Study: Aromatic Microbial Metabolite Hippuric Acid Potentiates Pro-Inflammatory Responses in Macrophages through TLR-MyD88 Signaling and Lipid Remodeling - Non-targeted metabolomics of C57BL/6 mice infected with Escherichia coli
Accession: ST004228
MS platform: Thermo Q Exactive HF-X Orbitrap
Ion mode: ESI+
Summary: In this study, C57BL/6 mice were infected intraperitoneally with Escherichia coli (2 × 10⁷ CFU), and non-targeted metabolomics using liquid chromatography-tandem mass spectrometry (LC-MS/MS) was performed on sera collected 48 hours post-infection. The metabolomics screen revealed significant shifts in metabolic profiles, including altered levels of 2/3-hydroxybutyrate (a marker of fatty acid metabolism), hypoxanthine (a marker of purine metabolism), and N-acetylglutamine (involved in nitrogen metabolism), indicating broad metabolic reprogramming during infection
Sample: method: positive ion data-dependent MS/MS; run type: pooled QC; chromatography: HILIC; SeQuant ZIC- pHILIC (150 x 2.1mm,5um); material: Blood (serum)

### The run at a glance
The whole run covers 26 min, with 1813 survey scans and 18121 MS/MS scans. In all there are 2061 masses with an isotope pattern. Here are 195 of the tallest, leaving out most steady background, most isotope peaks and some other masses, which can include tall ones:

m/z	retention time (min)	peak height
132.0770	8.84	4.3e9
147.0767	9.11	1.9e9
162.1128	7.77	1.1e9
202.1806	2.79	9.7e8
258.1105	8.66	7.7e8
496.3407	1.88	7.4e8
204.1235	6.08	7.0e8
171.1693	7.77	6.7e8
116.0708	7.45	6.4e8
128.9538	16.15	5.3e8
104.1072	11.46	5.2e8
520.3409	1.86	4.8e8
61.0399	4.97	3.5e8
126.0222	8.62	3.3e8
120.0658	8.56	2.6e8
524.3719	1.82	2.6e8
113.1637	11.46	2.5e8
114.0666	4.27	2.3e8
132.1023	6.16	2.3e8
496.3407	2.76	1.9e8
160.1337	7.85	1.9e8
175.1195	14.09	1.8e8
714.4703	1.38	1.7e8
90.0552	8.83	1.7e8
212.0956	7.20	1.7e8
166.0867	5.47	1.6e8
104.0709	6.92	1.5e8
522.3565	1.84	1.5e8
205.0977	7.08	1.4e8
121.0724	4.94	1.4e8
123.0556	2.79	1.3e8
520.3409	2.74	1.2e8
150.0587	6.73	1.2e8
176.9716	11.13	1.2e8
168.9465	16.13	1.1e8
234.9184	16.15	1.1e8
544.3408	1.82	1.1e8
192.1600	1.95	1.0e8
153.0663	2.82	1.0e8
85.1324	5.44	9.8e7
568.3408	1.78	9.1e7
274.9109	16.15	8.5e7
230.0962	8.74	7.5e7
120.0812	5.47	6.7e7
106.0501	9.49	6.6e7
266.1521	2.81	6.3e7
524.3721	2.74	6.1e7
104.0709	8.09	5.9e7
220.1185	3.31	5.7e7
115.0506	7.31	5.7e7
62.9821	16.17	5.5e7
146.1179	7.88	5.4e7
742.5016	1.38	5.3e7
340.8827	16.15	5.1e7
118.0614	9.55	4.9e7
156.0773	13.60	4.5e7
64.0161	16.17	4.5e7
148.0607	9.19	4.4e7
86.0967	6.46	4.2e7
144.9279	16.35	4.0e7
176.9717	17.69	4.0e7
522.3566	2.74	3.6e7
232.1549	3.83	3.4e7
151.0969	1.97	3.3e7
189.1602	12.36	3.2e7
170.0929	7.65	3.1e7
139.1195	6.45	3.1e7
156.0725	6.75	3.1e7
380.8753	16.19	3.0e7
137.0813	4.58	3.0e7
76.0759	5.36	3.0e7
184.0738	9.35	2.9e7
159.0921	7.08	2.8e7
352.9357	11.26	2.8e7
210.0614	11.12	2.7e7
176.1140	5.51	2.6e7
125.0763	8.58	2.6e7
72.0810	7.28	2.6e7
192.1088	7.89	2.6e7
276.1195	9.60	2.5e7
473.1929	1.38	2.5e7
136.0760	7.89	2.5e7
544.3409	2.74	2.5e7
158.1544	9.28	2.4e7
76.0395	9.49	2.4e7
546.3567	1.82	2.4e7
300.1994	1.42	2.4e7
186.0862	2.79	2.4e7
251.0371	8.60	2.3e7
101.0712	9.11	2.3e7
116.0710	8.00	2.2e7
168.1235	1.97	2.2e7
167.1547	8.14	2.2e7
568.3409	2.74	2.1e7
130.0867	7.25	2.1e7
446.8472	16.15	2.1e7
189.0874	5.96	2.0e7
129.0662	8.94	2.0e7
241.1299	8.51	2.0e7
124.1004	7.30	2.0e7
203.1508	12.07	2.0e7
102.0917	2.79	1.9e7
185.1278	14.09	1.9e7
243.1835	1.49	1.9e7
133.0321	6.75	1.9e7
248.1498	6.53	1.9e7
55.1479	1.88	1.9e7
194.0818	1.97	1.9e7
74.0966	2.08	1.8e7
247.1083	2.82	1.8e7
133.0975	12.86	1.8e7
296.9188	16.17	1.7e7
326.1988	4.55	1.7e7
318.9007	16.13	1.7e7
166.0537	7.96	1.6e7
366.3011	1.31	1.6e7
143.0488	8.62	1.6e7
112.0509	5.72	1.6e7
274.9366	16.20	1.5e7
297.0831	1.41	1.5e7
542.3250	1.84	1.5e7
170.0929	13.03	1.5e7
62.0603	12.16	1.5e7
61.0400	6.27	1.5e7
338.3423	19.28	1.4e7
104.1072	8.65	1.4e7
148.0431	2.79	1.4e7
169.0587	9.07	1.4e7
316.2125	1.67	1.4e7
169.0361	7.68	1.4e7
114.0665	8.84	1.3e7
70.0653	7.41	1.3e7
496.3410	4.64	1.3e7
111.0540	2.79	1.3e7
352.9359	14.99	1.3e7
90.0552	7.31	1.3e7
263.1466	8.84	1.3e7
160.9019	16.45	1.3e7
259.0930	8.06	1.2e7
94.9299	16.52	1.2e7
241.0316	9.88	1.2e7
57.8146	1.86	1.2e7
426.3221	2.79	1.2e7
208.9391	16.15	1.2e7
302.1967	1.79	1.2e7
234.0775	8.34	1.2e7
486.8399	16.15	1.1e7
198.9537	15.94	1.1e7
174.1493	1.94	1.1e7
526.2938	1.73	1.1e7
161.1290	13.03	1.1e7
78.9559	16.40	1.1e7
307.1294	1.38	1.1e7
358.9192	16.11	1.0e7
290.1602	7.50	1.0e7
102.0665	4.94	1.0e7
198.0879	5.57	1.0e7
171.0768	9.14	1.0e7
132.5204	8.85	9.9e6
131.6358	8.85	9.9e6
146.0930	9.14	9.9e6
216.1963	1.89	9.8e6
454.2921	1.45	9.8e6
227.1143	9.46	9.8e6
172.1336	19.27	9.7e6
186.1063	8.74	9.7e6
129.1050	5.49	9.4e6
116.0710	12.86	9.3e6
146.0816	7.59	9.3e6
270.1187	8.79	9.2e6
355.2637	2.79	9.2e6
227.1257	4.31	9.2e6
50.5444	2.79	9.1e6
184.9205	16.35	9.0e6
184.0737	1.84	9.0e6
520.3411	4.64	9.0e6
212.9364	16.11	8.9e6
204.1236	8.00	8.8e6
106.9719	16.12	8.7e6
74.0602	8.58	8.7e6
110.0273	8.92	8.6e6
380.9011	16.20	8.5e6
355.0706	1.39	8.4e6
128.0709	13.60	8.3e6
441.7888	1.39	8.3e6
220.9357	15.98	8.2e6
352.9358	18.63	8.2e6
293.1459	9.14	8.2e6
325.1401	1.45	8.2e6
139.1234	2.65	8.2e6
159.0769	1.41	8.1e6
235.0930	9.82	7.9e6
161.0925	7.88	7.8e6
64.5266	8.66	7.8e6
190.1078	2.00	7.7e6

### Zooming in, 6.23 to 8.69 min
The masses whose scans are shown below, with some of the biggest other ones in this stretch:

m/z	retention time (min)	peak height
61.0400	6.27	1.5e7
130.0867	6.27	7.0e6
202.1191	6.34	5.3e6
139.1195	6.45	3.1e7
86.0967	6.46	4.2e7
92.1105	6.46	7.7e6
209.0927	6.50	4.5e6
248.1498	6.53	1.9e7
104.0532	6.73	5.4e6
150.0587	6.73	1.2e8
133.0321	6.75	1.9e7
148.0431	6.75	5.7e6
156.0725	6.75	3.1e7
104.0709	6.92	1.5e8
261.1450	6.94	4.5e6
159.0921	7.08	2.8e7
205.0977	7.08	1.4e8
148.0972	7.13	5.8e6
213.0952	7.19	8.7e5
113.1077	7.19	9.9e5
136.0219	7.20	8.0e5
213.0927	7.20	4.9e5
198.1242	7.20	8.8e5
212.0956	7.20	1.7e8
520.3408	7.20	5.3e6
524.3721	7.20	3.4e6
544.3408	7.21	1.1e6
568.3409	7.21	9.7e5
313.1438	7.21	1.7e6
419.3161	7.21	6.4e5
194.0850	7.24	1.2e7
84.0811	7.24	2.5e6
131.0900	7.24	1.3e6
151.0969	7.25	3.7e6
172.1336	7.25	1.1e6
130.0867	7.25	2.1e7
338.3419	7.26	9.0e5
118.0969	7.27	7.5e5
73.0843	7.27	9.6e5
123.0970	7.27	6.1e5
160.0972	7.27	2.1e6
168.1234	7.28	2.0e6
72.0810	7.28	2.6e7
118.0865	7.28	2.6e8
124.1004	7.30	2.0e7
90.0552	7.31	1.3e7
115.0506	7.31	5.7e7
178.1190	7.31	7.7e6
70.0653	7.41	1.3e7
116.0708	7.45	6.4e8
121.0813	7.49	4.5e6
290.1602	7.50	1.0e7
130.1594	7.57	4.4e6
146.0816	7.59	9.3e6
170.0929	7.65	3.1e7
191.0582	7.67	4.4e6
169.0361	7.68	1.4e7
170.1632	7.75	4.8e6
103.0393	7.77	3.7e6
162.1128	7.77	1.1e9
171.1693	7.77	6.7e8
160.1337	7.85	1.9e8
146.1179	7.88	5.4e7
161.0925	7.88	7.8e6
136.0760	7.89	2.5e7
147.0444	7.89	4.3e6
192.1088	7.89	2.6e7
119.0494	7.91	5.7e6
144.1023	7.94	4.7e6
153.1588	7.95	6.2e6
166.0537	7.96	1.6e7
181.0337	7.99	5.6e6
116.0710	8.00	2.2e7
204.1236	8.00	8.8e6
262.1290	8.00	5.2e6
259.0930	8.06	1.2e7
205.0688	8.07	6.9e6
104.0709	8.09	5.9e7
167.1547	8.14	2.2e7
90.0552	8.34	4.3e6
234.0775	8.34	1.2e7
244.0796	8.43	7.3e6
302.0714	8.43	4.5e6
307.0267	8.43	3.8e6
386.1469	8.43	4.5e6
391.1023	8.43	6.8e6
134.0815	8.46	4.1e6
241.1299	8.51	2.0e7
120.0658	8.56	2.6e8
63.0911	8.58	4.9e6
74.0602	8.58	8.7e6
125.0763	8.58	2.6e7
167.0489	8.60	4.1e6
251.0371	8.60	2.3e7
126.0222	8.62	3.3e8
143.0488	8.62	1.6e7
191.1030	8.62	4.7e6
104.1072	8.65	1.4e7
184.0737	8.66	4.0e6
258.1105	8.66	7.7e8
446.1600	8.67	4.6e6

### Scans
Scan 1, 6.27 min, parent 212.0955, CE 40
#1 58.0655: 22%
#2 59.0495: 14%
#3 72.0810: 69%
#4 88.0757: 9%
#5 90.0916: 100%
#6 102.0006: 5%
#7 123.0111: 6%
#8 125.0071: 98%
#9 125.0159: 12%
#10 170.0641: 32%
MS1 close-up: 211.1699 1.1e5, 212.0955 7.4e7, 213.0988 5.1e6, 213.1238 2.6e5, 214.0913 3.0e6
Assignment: Ion C7H18NO4S+, likely [M+H]+ of C7H17NO4S; structure open. Confidence 0.74. Likely class: Organic sulfonic acids and derivatives.
Possible structures for C7H17NO4S [M+H]+ (probability):
34% C[N+](C)(CCO)CCCS(=O)(=O)[O-]
4% CCN(CCO)CCCS(=O)(=O)O (in silico)
62% something else
Peak assignments:
58.0655 C3H8N+
59.0495 C3H7O+
72.0810 C4H10N+
88.0757 C4H10NO+
90.0916 C4H12NO+
102.0006 C3H4NOS+
123.0111 C3H7O3S+ (loss of C4H11NO)

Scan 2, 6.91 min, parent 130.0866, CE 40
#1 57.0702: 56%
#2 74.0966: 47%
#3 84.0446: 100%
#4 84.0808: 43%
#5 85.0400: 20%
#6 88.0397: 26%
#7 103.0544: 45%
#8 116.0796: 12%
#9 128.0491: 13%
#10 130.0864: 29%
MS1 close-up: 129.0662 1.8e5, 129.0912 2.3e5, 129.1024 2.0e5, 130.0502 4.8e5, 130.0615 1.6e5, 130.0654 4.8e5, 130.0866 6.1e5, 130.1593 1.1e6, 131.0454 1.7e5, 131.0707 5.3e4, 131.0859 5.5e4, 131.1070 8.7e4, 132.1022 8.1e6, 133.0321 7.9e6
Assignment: Ion C6H12NO2+, likely [M+H]+ of C6H11NO2; structure open. Confidence 0.89. The spectrum may be mixed.
Possible structures for C6H11NO2 [M+H]+ (probability):
20% Pipecolic acid, O=C(O)C1CCCCN1
4% cycloleucine, NC1(C(=O)O)CCCC1
4% 2-imino-3-methylpentanoic acid, CCC(C)C(=N)C(=O)O
3% N-(2-methylpropyl)-2-oxoacetamide, CC(C)CNC(=O)C=O
69% something else
Peak assignments:
57.0702 C4H9+ (loss of C2H3NO2)
74.0966 C4H12N+ (loss of C2O2)
84.0446 C4H6NO+ (loss of C2H6O)
84.0808 C5H10N+ (loss of CH2O2)
88.0397 C3H6NO2+ (loss of C3H6)
130.0864 C6H12NO2+ (precursor)

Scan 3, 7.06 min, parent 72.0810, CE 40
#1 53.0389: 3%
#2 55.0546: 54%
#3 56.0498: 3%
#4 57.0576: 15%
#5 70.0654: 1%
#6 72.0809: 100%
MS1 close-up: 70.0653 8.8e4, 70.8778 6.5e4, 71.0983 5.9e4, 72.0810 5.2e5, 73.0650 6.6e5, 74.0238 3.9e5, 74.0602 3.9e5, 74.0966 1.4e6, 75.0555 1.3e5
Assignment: This mass peaks at the same time as that of scan 1, whose fragments include this mass, so it may be a piece formed before the scan. Going by this scan only: Composition C4H10N+; not identified further. Confidence 1.00.
Peak assignments:
55.0546 C4H7+ (loss of NH3)
56.0498 C3H6N+ (loss of CH4)
72.0809 C4H10N+ (precursor)

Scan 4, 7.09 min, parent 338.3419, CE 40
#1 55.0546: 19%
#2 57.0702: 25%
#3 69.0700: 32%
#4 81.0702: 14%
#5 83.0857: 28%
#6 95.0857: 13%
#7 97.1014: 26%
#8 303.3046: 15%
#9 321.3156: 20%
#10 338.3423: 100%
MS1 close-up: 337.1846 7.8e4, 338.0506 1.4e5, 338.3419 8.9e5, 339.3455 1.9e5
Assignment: Ion C22H44NO+, likely [M+H]+ of C22H43NO; structure open. Confidence 0.91.
Peak assignments:
55.0546 C4H7+
57.0702 C4H9+
69.0700 C5H9+
81.0702 C6H9+
83.0857 C6H11+
95.0857 C7H11+
97.1014 C7H13+
303.3046 C22H39+ (loss of H2O + NH3)
321.3156 C22H41O+ (loss of NH3)
338.3423 C22H44NO+ (precursor)

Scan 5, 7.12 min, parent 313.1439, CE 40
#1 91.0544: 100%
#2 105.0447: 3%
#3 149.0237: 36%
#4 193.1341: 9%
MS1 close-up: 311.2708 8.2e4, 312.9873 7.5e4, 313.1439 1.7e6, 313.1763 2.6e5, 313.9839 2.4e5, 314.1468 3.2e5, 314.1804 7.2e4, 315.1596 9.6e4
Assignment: [M+H]+ of C19H20O4; probably Benzyl butyl phthalate, CCCCOC(=O)c1ccccc1C(=O)OCc1ccccc1 or a near isomer. Confidence 0.85.
Peak assignments:
91.0544 C7H7+
149.0237 C8H5O3+

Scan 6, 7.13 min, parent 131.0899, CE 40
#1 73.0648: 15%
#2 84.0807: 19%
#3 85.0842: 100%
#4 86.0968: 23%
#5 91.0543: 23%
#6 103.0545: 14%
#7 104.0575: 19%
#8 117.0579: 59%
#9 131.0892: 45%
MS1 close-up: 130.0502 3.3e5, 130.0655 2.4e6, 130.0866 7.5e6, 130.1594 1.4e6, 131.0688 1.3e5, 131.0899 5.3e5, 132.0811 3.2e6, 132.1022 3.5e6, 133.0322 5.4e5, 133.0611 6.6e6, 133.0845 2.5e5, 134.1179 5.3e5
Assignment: Composition C6H12NO2+; not identified further. The selected precursor is its M+1 isotope peak.

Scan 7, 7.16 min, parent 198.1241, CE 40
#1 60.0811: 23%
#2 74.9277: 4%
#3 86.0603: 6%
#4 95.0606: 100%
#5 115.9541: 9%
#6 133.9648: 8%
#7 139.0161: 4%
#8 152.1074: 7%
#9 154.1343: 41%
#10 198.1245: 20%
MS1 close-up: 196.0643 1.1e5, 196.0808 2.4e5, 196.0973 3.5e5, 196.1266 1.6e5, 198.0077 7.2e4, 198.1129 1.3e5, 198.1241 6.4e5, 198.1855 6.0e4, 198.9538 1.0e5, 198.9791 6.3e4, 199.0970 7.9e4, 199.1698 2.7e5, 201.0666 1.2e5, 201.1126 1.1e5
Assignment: Tentatively Hercynine, C[N+](C)(C)C(Cc1cnc[nH]1)C(=O)[O-] (C9H15N3O2, [M+H]+). Confidence 0.68.
Possible structures for C9H15N3O2 [M+H]+ (probability):
68% Hercynine, C[N+](C)(C)C(Cc1cnc[nH]1)C(=O)[O-]
32% something else
Peak assignments:
60.0811 C3H10N+
86.0603 C4H8NO+
95.0606 C5H7N2+
154.1343 C8H16N3+ (loss of CO2)
198.1245 C9H16N3O2+ (precursor)

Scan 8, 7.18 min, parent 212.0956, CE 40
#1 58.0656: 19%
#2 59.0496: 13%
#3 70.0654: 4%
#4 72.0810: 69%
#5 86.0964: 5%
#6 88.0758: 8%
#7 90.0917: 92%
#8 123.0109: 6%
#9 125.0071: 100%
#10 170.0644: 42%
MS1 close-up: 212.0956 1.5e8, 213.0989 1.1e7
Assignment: Ion C7H18NO4S+, likely [M+H]+ of C7H17NO4S; structure open. Confidence 0.74.
Possible structures for C7H17NO4S [M+H]+ (probability):
34% C[N+](C)(CCO)CCCS(=O)(=O)[O-]
4% CCN(CCO)CCCS(=O)(=O)O (in silico)
62% something else
Peak assignments:
58.0656 C3H8N+
59.0496 C3H7O+
70.0654 C4H8N+
72.0810 C4H10N+
86.0964 C5H12N+
88.0758 C4H10NO+
90.0917 C4H12NO+
123.0109 C3H7O3S+ (loss of C4H11NO)

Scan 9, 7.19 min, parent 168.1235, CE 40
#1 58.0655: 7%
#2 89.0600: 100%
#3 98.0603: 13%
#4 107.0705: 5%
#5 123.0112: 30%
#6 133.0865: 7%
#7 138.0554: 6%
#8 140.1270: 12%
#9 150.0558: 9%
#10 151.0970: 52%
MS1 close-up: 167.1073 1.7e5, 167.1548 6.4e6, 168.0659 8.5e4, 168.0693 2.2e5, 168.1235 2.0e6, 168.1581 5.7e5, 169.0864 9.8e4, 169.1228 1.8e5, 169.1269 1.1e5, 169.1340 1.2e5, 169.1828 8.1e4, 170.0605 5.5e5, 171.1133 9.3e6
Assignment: [M+NH4]+ of C6H14O4; a weak lead is Triethylene glycol, OCCOCCOCCO or something close to it. Confidence 0.52. Likely class: Organooxygen compounds.
Possible structures for C6H14O4 [M+NH4]+ (probability):
48% Triethylene glycol, OCCOCCOCCO
52% something else
Peak assignments:
89.0600 C4H9O2+
107.0705 C4H11O3+ (loss of C2H7NO)
133.0865 C6H13O3+ (loss of H2O + NH3)
151.0970 C6H15O4+ (loss of NH3)

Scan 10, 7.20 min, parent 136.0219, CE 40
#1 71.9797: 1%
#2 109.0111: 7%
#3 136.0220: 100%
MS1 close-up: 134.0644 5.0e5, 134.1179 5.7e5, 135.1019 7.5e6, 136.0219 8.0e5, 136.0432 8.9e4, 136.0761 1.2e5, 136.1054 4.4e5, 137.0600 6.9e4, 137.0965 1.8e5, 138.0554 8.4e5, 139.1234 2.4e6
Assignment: Composition C7H6NS+; not identified further. This scan alone may not settle the call. Confidence 0.90.
Peak assignments:
109.0111 C6H5S+ (loss of HCN)
136.0220 C7H6NS+ (precursor)

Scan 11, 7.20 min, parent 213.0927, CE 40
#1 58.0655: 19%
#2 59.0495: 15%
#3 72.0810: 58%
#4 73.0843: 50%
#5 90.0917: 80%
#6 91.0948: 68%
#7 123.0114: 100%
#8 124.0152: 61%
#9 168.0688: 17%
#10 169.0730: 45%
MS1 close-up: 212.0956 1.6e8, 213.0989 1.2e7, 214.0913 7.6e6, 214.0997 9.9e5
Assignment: No annotation. The spectrum may be mixed.

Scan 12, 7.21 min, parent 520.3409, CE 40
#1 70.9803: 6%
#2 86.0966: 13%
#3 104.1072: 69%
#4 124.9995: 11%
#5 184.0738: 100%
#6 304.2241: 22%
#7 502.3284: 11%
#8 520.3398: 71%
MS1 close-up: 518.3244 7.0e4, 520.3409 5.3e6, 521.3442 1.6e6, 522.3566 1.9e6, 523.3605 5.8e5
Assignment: LPC 18:2, C26H50NO7P, [M+H]+; lysophosphatidylcholine by its class-specific fragments.
Peak assignments:
86.0966 C5H12N+
104.1072 C5H14NO+
124.9995 C2H6O4P+
184.0738 C5H15NO4P+
520.3398 C26H51NO7P+ (precursor)

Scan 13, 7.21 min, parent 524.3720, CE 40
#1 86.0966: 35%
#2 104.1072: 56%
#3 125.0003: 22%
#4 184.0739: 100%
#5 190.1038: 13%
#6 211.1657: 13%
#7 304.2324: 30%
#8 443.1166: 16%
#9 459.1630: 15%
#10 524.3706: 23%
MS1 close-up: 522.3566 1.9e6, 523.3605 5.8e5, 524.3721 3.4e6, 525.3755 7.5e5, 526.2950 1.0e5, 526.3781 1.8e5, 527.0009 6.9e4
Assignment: LPC 18:0, C26H54NO7P, [M+H]+; lysophosphatidylcholine by its class-specific fragments.
Peak assignments:
86.0966 C5H12N+
104.1072 C5H14NO+
125.0003 C2H6O4P+
184.0739 C5H15NO4P+
524.3706 C26H55NO7P+ (precursor)

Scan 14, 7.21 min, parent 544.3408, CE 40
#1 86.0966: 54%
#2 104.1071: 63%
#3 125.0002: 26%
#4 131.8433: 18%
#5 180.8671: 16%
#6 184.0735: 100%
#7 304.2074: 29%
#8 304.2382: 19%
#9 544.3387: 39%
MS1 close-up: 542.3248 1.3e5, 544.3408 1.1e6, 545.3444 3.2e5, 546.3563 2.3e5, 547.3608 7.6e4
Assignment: A weak lead: LPC 20:4, C28H50NO7P, [M+H]+. Confidence 0.60.
Peak assignments:
86.0966 C5H12N+
104.1071 C5H14NO+
125.0002 C2H6O4P+
184.0735 C5H15NO4P+
544.3387 C28H51NO7P+ (precursor)

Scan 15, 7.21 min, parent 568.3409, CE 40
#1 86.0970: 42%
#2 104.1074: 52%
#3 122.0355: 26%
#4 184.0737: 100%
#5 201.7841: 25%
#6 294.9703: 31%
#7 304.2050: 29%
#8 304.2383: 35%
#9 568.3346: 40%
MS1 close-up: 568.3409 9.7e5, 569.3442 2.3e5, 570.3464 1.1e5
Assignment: Lipid: LPC 22:6 (C30H50NO7P, [M+H]+). The chain is known only by its carbons and double bonds.
Peak assignments:
86.0970 C5H12N+
104.1074 C5H14NO+
184.0737 C5H15NO4P+
304.2050 C15H31NO3P+
568.3346 C30H51NO7P+ (precursor)

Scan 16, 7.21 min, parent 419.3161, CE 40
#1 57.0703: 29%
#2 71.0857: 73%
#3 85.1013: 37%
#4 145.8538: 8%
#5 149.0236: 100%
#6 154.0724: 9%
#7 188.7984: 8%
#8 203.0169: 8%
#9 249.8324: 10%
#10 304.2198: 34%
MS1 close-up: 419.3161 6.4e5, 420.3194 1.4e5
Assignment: Ion C26H43O4+, likely [M+H]+ of C26H42O4; structure open. Confidence 0.95. Likely class: Benzene and substituted derivatives.
Peak assignments:
57.0703 C4H9+
71.0857 C5H11+
85.1013 C6H13+
149.0236 C8H5O3+
304.2198 C23H28+•

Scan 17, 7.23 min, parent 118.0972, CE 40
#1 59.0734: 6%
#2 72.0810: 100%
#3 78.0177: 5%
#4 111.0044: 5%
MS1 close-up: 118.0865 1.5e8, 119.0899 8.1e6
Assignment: Ion formula probably C4H12N3O+. This scan alone may not settle the call. The spectrum may be mixed.

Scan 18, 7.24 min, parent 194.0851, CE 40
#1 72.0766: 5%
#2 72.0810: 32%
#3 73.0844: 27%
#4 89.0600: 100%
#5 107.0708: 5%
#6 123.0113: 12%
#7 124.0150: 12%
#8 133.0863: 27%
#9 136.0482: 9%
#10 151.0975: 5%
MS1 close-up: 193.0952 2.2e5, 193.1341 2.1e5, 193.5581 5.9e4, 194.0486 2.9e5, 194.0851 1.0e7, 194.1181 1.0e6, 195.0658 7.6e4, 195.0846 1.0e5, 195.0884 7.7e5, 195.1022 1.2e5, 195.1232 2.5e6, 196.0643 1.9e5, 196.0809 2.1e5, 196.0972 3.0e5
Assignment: Ion formula probably C7H16NO3S+. Confidence 0.73.
Peak assignments:
72.0810 C4H10N+
89.0600 C4H9O2+
107.0708 C4H11O3+ (loss of C3H5NS)
123.0113 C3H7O3S+ (loss of C4H9N)
133.0863 C6H13O3+ (loss of CH3NS)

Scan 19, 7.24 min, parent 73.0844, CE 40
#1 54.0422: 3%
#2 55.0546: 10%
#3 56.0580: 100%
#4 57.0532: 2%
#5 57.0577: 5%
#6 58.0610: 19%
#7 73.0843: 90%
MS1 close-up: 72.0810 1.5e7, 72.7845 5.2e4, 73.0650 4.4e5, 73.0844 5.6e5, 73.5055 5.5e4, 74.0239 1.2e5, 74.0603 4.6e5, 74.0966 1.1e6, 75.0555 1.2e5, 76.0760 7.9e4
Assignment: Composition C4H10N+; not identified further. The selected precursor is its M+1 isotope peak.

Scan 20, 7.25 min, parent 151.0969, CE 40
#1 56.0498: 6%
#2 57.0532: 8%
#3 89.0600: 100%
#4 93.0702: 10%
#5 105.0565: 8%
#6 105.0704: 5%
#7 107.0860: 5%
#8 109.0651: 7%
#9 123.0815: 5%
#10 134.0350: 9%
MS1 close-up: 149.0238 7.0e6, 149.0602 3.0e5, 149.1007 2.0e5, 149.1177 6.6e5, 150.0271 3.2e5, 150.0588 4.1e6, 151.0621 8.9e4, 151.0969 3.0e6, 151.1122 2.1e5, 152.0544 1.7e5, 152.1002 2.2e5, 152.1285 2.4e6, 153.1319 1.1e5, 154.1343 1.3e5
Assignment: [M+H]+ of C6H14O4; a weak lead is Triethylene glycol, OCCOCCOCCO or something close to it. Confidence 0.51.
Possible structures for C6H14O4 [M+H]+ (probability):
50% Triethylene glycol, OCCOCCOCCO
50% something else
Peak assignments:
89.0600 C4H9O2+ (loss of C2H6O2)

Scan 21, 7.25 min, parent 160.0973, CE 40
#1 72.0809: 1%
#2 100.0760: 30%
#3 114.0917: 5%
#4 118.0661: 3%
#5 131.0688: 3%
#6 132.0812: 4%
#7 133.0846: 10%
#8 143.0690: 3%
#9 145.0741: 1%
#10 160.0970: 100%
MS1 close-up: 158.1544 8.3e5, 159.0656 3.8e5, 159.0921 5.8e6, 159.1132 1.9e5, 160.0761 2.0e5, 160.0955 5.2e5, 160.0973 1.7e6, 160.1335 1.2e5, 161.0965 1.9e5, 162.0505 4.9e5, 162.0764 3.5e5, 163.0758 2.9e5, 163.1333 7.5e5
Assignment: Ion formula probably C7H14NO3+. This spectrum alone may not be enough to confirm it. Confidence 0.84.
Peak assignments:
100.0760 C5H10NO+ (loss of C2H4O2)
114.0917 C6H12NO+ (loss of CH2O2)
160.0970 C7H14NO3+ (precursor)

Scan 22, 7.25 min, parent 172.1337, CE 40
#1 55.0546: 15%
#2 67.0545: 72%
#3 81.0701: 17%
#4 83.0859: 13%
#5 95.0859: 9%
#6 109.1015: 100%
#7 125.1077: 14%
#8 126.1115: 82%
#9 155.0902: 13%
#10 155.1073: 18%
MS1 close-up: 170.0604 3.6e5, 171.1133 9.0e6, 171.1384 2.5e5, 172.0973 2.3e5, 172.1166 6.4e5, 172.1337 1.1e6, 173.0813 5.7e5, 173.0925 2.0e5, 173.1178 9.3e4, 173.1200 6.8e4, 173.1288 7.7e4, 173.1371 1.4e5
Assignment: Composition C9H18NO2+; not identified further. Confidence 1.00.
Peak assignments:
55.0546 C4H7+
67.0545 C5H7+
81.0701 C6H9+ (loss of C3H9NO2)
83.0859 C6H11+ (loss of C3H7NO2)
95.0859 C7H11+ (loss of C2H7NO2)
109.1015 C8H13+ (loss of CH5NO2)
155.1073 C9H15O2+ (loss of NH3)

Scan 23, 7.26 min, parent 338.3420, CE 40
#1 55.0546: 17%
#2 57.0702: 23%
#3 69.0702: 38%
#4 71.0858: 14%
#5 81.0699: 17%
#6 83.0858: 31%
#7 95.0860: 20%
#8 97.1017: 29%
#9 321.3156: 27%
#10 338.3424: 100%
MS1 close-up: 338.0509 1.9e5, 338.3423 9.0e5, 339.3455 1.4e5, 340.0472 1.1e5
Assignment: C22H43NO, seen as [M+H]+: FA 22:1 amide.
Peak assignments:
55.0546 C4H7+
57.0702 C4H9+
69.0702 C5H9+
71.0858 C5H11+
81.0699 C6H9+
83.0858 C6H11+
95.0860 C7H11+
97.1017 C7H13+
321.3156 C22H41O+ (loss of NH3)
338.3424 C22H44NO+ (precursor)

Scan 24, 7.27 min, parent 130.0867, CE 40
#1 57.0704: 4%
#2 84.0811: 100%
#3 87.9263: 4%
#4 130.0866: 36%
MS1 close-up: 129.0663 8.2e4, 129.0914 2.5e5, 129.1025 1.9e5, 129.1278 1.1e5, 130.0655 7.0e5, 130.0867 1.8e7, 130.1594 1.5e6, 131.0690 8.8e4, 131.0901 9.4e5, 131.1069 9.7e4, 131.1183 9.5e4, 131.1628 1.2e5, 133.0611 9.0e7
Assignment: Ion C6H12NO2+, likely [M+H]+ of C6H11NO2; structure open. Confidence 0.78.
Possible structures for C6H11NO2 [M+H]+ (probability):
11% Pipecolic acid, O=C(O)C1CCCCN1
89% something else
Peak assignments:
84.0811 C5H10N+ (loss of CH2O2)
130.0866 C6H12NO2+ (precursor)

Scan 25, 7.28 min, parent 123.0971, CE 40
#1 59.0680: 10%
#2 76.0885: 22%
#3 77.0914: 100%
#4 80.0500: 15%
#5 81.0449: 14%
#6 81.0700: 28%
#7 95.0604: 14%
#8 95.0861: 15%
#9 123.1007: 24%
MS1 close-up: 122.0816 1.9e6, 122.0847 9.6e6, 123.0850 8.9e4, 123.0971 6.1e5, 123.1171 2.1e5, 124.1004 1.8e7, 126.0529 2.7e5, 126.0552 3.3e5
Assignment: Precursor loses CH2O2 to 77.0914.

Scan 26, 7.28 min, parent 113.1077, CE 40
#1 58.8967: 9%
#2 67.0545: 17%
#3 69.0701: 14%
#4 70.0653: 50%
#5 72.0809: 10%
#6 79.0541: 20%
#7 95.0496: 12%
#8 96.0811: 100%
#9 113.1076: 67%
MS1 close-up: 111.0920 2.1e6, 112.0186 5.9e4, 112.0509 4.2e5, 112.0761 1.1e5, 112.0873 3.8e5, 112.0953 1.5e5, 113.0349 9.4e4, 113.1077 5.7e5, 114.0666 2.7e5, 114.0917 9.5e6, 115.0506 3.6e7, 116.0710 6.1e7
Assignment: Composition C6H13N2+; not identified further. Confidence 1.00.
Peak assignments:
67.0545 C5H7+ (loss of CH6N2)
69.0701 C5H9+ (loss of CH4N2)
70.0653 C4H8N+ (loss of C2H5N)
72.0809 C4H10N+ (loss of C2H3N)
96.0811 C6H10N+ (loss of NH3)
113.1076 C6H13N2+ (precursor)

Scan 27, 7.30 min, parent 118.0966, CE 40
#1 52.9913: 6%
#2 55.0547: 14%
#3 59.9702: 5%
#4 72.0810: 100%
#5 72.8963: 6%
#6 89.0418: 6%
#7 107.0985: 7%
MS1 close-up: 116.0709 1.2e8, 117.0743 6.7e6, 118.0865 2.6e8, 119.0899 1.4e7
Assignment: Small ions: 72.0810 C4H10N+. The spectrum may be mixed.

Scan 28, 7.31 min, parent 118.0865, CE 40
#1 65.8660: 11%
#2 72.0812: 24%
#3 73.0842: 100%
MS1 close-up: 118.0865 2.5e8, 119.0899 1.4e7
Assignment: Ion formula probably C5H12NO2+. Possibly formed in the source. Much of the strong signal is not assigned to this ion.

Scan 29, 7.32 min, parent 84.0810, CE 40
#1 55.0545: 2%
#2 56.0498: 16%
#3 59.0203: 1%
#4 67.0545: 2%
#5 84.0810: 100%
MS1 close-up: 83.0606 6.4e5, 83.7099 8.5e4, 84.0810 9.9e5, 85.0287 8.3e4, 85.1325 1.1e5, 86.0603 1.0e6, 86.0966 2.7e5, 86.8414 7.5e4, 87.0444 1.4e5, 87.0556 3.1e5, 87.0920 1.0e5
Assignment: Comes out with scan 24, which has this ion among its fragments, so it may be a piece broken off in the ion source. Going by this scan only: Composition C5H10N+; not identified further. Confidence 1.00.
Possible structures (probability):
7% Prolinol, OCC1CCCN1 as [M+H-H2O]+
7% piperidin-3-ol, OC1CCCNC1 as [M+H-H2O]+
5% Tetrahydropyridine, C1=CNCCC1 as [M+H]+
81% something else
Peak assignments:
55.0545 C4H7+ (loss of CH3N)
56.0498 C3H6N+ (loss of C2H4)
67.0545 C5H7+ (loss of NH3)
84.0810 C5H10N+ (precursor)

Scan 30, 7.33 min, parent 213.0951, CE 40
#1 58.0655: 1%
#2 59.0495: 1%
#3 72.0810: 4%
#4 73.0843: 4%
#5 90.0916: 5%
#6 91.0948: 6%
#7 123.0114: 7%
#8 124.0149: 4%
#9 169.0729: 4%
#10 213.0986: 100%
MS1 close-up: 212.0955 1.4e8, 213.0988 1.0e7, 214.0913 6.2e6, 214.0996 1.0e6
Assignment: Small ions: 90.0916 C4H12NO+, 59.0495 C3H7O+, 58.0655 C3H8N+. The spectrum may be mixed.

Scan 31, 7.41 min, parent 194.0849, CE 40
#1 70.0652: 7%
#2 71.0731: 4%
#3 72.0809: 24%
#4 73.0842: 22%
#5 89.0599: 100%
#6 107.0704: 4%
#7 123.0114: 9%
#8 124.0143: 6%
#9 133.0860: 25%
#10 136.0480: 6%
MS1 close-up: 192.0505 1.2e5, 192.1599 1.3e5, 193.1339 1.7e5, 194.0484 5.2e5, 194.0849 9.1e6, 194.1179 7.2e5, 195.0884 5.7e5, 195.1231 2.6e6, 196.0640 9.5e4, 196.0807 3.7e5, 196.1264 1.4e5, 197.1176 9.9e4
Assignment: Ion formula probably C7H16NO3S+. Confidence 0.73.
Peak assignments:
70.0652 C4H8N+
72.0809 C4H10N+
89.0599 C4H9O2+
123.0114 C3H7O3S+ (loss of C4H9N)
133.0860 C6H13O3+ (loss of CH3NS)

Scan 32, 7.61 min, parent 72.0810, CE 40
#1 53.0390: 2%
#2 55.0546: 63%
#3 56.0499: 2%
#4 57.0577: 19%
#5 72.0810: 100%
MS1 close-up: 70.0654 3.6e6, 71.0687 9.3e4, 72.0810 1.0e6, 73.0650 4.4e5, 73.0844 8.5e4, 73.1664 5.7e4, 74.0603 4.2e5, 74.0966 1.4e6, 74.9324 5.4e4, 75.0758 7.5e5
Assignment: This mass peaks at the same time as that of scan 1, whose fragments include this mass, so it may be a piece formed before the scan. Without that clue: Composition C4H10N+; not identified further. Possibly formed in the source. Confidence 1.00.
Peak assignments:
55.0546 C4H7+ (loss of NH3)
72.0810 C4H10N+ (precursor)

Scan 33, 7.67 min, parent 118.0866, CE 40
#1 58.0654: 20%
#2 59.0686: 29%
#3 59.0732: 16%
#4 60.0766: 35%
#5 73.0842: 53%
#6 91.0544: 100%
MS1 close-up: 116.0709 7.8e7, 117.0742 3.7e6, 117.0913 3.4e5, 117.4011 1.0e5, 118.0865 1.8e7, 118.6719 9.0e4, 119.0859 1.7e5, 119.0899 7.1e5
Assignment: Ion formula probably C5H12NO2+. Possibly formed in the source. Much of the strong signal is not assigned to this ion.

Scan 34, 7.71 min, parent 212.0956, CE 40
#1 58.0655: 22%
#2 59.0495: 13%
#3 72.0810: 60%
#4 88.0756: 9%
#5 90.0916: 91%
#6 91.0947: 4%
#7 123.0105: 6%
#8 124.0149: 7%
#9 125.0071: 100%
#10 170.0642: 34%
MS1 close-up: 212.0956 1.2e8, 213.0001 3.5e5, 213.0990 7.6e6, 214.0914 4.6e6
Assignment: Ion C7H18NO4S+, likely [M+H]+ of C7H17NO4S; structure open. Confidence 0.74. Likely class: Organic sulfonic acids and derivatives.
Possible structures for C7H17NO4S [M+H]+ (probability):
34% C[N+](C)(CCO)CCCS(=O)(=O)[O-]
4% CCN(CCO)CCCS(=O)(=O)O (in silico)
62% something else
Peak assignments:
58.0655 C3H8N+
59.0495 C3H7O+
72.0810 C4H10N+
88.0756 C4H10NO+
90.0916 C4H12NO+
123.0105 C3H7O3S+ (loss of C4H11NO)

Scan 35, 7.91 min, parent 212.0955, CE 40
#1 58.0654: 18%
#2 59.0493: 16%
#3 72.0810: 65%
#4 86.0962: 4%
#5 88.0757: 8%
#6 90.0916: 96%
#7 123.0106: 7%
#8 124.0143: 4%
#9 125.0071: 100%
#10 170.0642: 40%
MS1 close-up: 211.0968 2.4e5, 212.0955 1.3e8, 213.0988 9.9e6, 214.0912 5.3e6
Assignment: Ion C7H18NO4S+, likely [M+H]+ of C7H17NO4S; structure open. Confidence 0.74.
Possible structures for C7H17NO4S [M+H]+ (probability):
34% C[N+](C)(CCO)CCCS(=O)(=O)[O-]
4% CCN(CCO)CCCS(=O)(=O)O (in silico)
62% something else
Peak assignments:
58.0654 C3H8N+
59.0493 C3H7O+
72.0810 C4H10N+
88.0757 C4H10NO+
90.0916 C4H12NO+
123.0106 C3H7O3S+ (loss of C4H11NO)

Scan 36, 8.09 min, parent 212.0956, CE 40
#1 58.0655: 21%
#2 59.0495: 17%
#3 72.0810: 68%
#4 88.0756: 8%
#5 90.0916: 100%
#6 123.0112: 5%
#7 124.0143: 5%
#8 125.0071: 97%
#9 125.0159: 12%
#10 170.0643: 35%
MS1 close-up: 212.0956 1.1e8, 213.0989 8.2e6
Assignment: Ion C7H18NO4S+, likely [M+H]+ of C7H17NO4S; structure open. Confidence 0.74.
Possible structures for C7H17NO4S [M+H]+ (probability):
34% C[N+](C)(CCO)CCCS(=O)(=O)[O-]
4% CCN(CCO)CCCS(=O)(=O)O (in silico)
62% something else
Peak assignments:
58.0655 C3H8N+
59.0495 C3H7O+
72.0810 C4H10N+
88.0756 C4H10NO+
90.0916 C4H12NO+
123.0112 C3H7O3S+ (loss of C4H11NO)

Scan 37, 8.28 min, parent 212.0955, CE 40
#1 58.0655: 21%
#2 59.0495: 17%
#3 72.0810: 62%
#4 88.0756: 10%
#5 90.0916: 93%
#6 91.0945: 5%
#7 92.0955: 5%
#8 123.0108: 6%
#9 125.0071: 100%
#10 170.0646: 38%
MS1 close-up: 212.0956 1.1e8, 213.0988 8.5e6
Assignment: Ion C7H18NO4S+, likely [M+H]+ of C7H17NO4S; structure open. Confidence 0.74.
Possible structures for C7H17NO4S [M+H]+ (probability):
34% C[N+](C)(CCO)CCCS(=O)(=O)[O-]
4% CCN(CCO)CCCS(=O)(=O)O (in silico)
62% something else
Peak assignments:
58.0655 C3H8N+
59.0495 C3H7O+
72.0810 C4H10N+
88.0756 C4H10NO+
90.0916 C4H12NO+
123.0108 C3H7O3S+ (loss of C4H11NO)

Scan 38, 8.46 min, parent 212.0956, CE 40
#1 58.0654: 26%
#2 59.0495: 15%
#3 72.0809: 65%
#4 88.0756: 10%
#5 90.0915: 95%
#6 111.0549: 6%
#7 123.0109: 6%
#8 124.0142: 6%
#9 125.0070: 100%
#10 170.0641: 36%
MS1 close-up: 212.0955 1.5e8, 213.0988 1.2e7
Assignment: Ion C7H18NO4S+, likely [M+H]+ of C7H17NO4S; structure open. Confidence 0.74.
Possible structures for C7H17NO4S [M+H]+ (probability):
34% C[N+](C)(CCO)CCCS(=O)(=O)[O-]
4% CCN(CCO)CCCS(=O)(=O)O (in silico)
62% something else
Peak assignments:
58.0654 C3H8N+
59.0495 C3H7O+
72.0809 C4H10N+
88.0756 C4H10NO+
90.0915 C4H12NO+
123.0109 C3H7O3S+ (loss of C4H11NO)

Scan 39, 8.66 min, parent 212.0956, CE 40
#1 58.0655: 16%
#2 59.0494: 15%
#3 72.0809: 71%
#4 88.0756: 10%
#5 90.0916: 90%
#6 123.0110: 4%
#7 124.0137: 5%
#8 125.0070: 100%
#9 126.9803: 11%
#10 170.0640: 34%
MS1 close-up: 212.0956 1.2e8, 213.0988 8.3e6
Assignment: Ion C7H18NO4S+, likely [M+H]+ of C7H17NO4S; structure open. Confidence 0.73. Likely class: Organic sulfonic acids and derivatives.
Possible structures for C7H17NO4S [M+H]+ (probability):
33% C[N+](C)(CCO)CCCS(=O)(=O)[O-]
4% CCN(CCO)CCCS(=O)(=O)O (in silico)
63% something else
Peak assignments:
58.0655 C3H8N+
59.0494 C3H7O+
72.0809 C4H10N+
88.0756 C4H10NO+
90.0916 C4H12NO+
123.0110 C3H7O3S+ (loss of C4H11NO)

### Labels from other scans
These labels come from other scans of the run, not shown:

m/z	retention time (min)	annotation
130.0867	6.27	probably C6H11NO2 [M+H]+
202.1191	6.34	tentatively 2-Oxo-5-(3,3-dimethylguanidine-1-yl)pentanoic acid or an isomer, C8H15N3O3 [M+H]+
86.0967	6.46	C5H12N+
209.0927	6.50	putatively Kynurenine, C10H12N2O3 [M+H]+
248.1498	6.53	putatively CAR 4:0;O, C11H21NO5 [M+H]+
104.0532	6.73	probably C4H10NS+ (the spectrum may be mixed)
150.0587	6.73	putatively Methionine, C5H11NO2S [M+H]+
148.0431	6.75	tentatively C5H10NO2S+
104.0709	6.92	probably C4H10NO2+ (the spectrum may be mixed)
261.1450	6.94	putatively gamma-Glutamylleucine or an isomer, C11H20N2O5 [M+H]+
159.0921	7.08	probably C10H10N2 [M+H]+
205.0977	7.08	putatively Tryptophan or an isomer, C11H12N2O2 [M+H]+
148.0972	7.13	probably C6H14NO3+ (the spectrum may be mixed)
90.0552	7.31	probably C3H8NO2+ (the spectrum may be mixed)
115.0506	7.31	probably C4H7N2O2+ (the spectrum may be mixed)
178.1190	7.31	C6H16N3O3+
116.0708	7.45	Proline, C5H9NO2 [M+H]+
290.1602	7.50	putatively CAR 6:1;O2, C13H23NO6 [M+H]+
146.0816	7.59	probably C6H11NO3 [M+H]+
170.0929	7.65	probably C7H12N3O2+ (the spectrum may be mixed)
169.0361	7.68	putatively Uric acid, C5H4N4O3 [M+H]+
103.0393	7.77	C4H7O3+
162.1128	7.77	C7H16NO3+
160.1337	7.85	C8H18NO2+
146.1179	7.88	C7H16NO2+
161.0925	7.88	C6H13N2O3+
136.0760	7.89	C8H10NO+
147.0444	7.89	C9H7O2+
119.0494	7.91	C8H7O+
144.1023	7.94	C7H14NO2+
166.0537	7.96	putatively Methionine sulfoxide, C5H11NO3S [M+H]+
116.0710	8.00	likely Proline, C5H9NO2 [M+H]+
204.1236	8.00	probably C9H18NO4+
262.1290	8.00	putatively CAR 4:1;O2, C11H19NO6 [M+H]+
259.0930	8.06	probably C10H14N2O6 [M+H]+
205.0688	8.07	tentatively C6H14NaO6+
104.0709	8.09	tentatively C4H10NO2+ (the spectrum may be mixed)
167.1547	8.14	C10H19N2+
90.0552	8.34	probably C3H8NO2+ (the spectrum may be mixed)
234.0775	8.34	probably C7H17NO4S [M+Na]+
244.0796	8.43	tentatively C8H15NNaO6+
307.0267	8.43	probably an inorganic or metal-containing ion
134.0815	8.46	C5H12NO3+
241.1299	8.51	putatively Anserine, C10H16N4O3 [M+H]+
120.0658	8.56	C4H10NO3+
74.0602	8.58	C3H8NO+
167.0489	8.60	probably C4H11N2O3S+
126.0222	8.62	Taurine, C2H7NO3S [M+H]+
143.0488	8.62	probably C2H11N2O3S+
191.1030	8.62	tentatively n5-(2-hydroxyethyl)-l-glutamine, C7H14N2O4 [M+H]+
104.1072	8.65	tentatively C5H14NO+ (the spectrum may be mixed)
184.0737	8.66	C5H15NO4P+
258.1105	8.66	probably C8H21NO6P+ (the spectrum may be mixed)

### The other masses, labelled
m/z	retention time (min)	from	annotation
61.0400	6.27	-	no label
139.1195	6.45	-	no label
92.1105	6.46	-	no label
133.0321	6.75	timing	probably [M+H-NH3]+ of the molecule that gives 150.0587 (putatively Methionine)
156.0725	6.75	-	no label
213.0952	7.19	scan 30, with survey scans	probably an isotope peak of 212.0956
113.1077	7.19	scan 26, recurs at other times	C6H13N2+ (perhaps background, or a peak's tail)
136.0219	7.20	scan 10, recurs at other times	probably C7H6NS+ (perhaps background, or a peak's tail)
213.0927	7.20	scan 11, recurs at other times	no label (perhaps background, or a peak's tail)
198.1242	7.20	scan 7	tentatively Hercynine, C9H15N3O2 [M+H]+
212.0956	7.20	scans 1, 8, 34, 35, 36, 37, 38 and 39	probably C7H17NO4S [M+H]+
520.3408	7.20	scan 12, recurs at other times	LPC 18:2, C26H50NO7P [M+H]+ (perhaps background, or a peak's tail)
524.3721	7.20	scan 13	LPC 18:0, C26H54NO7P [M+H]+
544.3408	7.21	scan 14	tentatively LPC 20:4, C28H50NO7P [M+H]+
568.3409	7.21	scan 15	LPC 22:6, C30H50NO7P [M+H]+
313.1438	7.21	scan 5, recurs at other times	likely Benzyl butyl phthalate or an isomer, C19H20O4 [M+H]+, usually a lab contaminant (perhaps background, or a peak's tail)
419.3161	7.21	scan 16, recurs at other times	probably C26H42O4 [M+H]+ (perhaps background, or a peak's tail)
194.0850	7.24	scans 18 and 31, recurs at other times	tentatively C7H16NO3S+ (perhaps background, or a peak's tail)
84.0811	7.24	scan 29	C5H10N+
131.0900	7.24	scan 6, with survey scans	probably an isotope peak of 130.0867
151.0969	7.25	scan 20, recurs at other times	tentatively Triethylene glycol or an isomer, C6H14O4 [M+H]+, usually a lab contaminant (perhaps background, or a peak's tail)
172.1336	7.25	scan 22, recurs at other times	C9H18NO2+ (perhaps background, or a peak's tail)
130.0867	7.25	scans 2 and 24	probably C6H11NO2 [M+H]+ (the spectrum may be mixed)
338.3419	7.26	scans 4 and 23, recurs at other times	putatively FA 22:1 amide, C22H43NO [M+H]+, usually a lab contaminant (perhaps background, or a peak's tail)
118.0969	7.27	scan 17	tentatively C4H12N3O+ (the spectrum may be mixed)
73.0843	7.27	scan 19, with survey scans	probably an isotope peak of 72.0810
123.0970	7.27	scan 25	no label
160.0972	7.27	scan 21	tentatively C7H14NO3+
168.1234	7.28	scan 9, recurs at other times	tentatively Triethylene glycol or an isomer, C6H14O4 [M+NH4]+, usually a lab contaminant (perhaps background, or a peak's tail)
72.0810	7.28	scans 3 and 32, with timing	C4H10N+, probably an in-source fragment of the molecule that gives 212.0956 (C7H17NO4S)
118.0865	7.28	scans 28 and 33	tentatively C5H12NO2+ (the spectrum may be mixed)
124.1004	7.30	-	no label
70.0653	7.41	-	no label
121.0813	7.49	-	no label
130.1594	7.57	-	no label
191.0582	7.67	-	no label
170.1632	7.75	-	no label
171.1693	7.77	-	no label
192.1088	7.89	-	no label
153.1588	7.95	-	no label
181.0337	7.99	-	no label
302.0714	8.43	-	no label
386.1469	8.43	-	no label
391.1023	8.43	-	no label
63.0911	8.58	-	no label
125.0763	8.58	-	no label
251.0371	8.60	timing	probably [2M+H]+ of the molecule that gives 126.0222 (Taurine)
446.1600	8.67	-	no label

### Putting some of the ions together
- At 6.73 min, 2 masses probably come from one molecule, putatively Methionine (C5H11NO2S): 150.0587 [M+H]+ and 133.0321 [M+H-NH3]+.
- At 7.20 min, 2 masses probably come from one molecule, C7H17NO4S: 212.0956 [M+H]+ and 72.0810 fragment.
- At 8.62 min, 2 masses probably come from one molecule, Taurine (C2H7NO3S): 126.0222 [M+H]+ and 251.0371 [2M+H]+.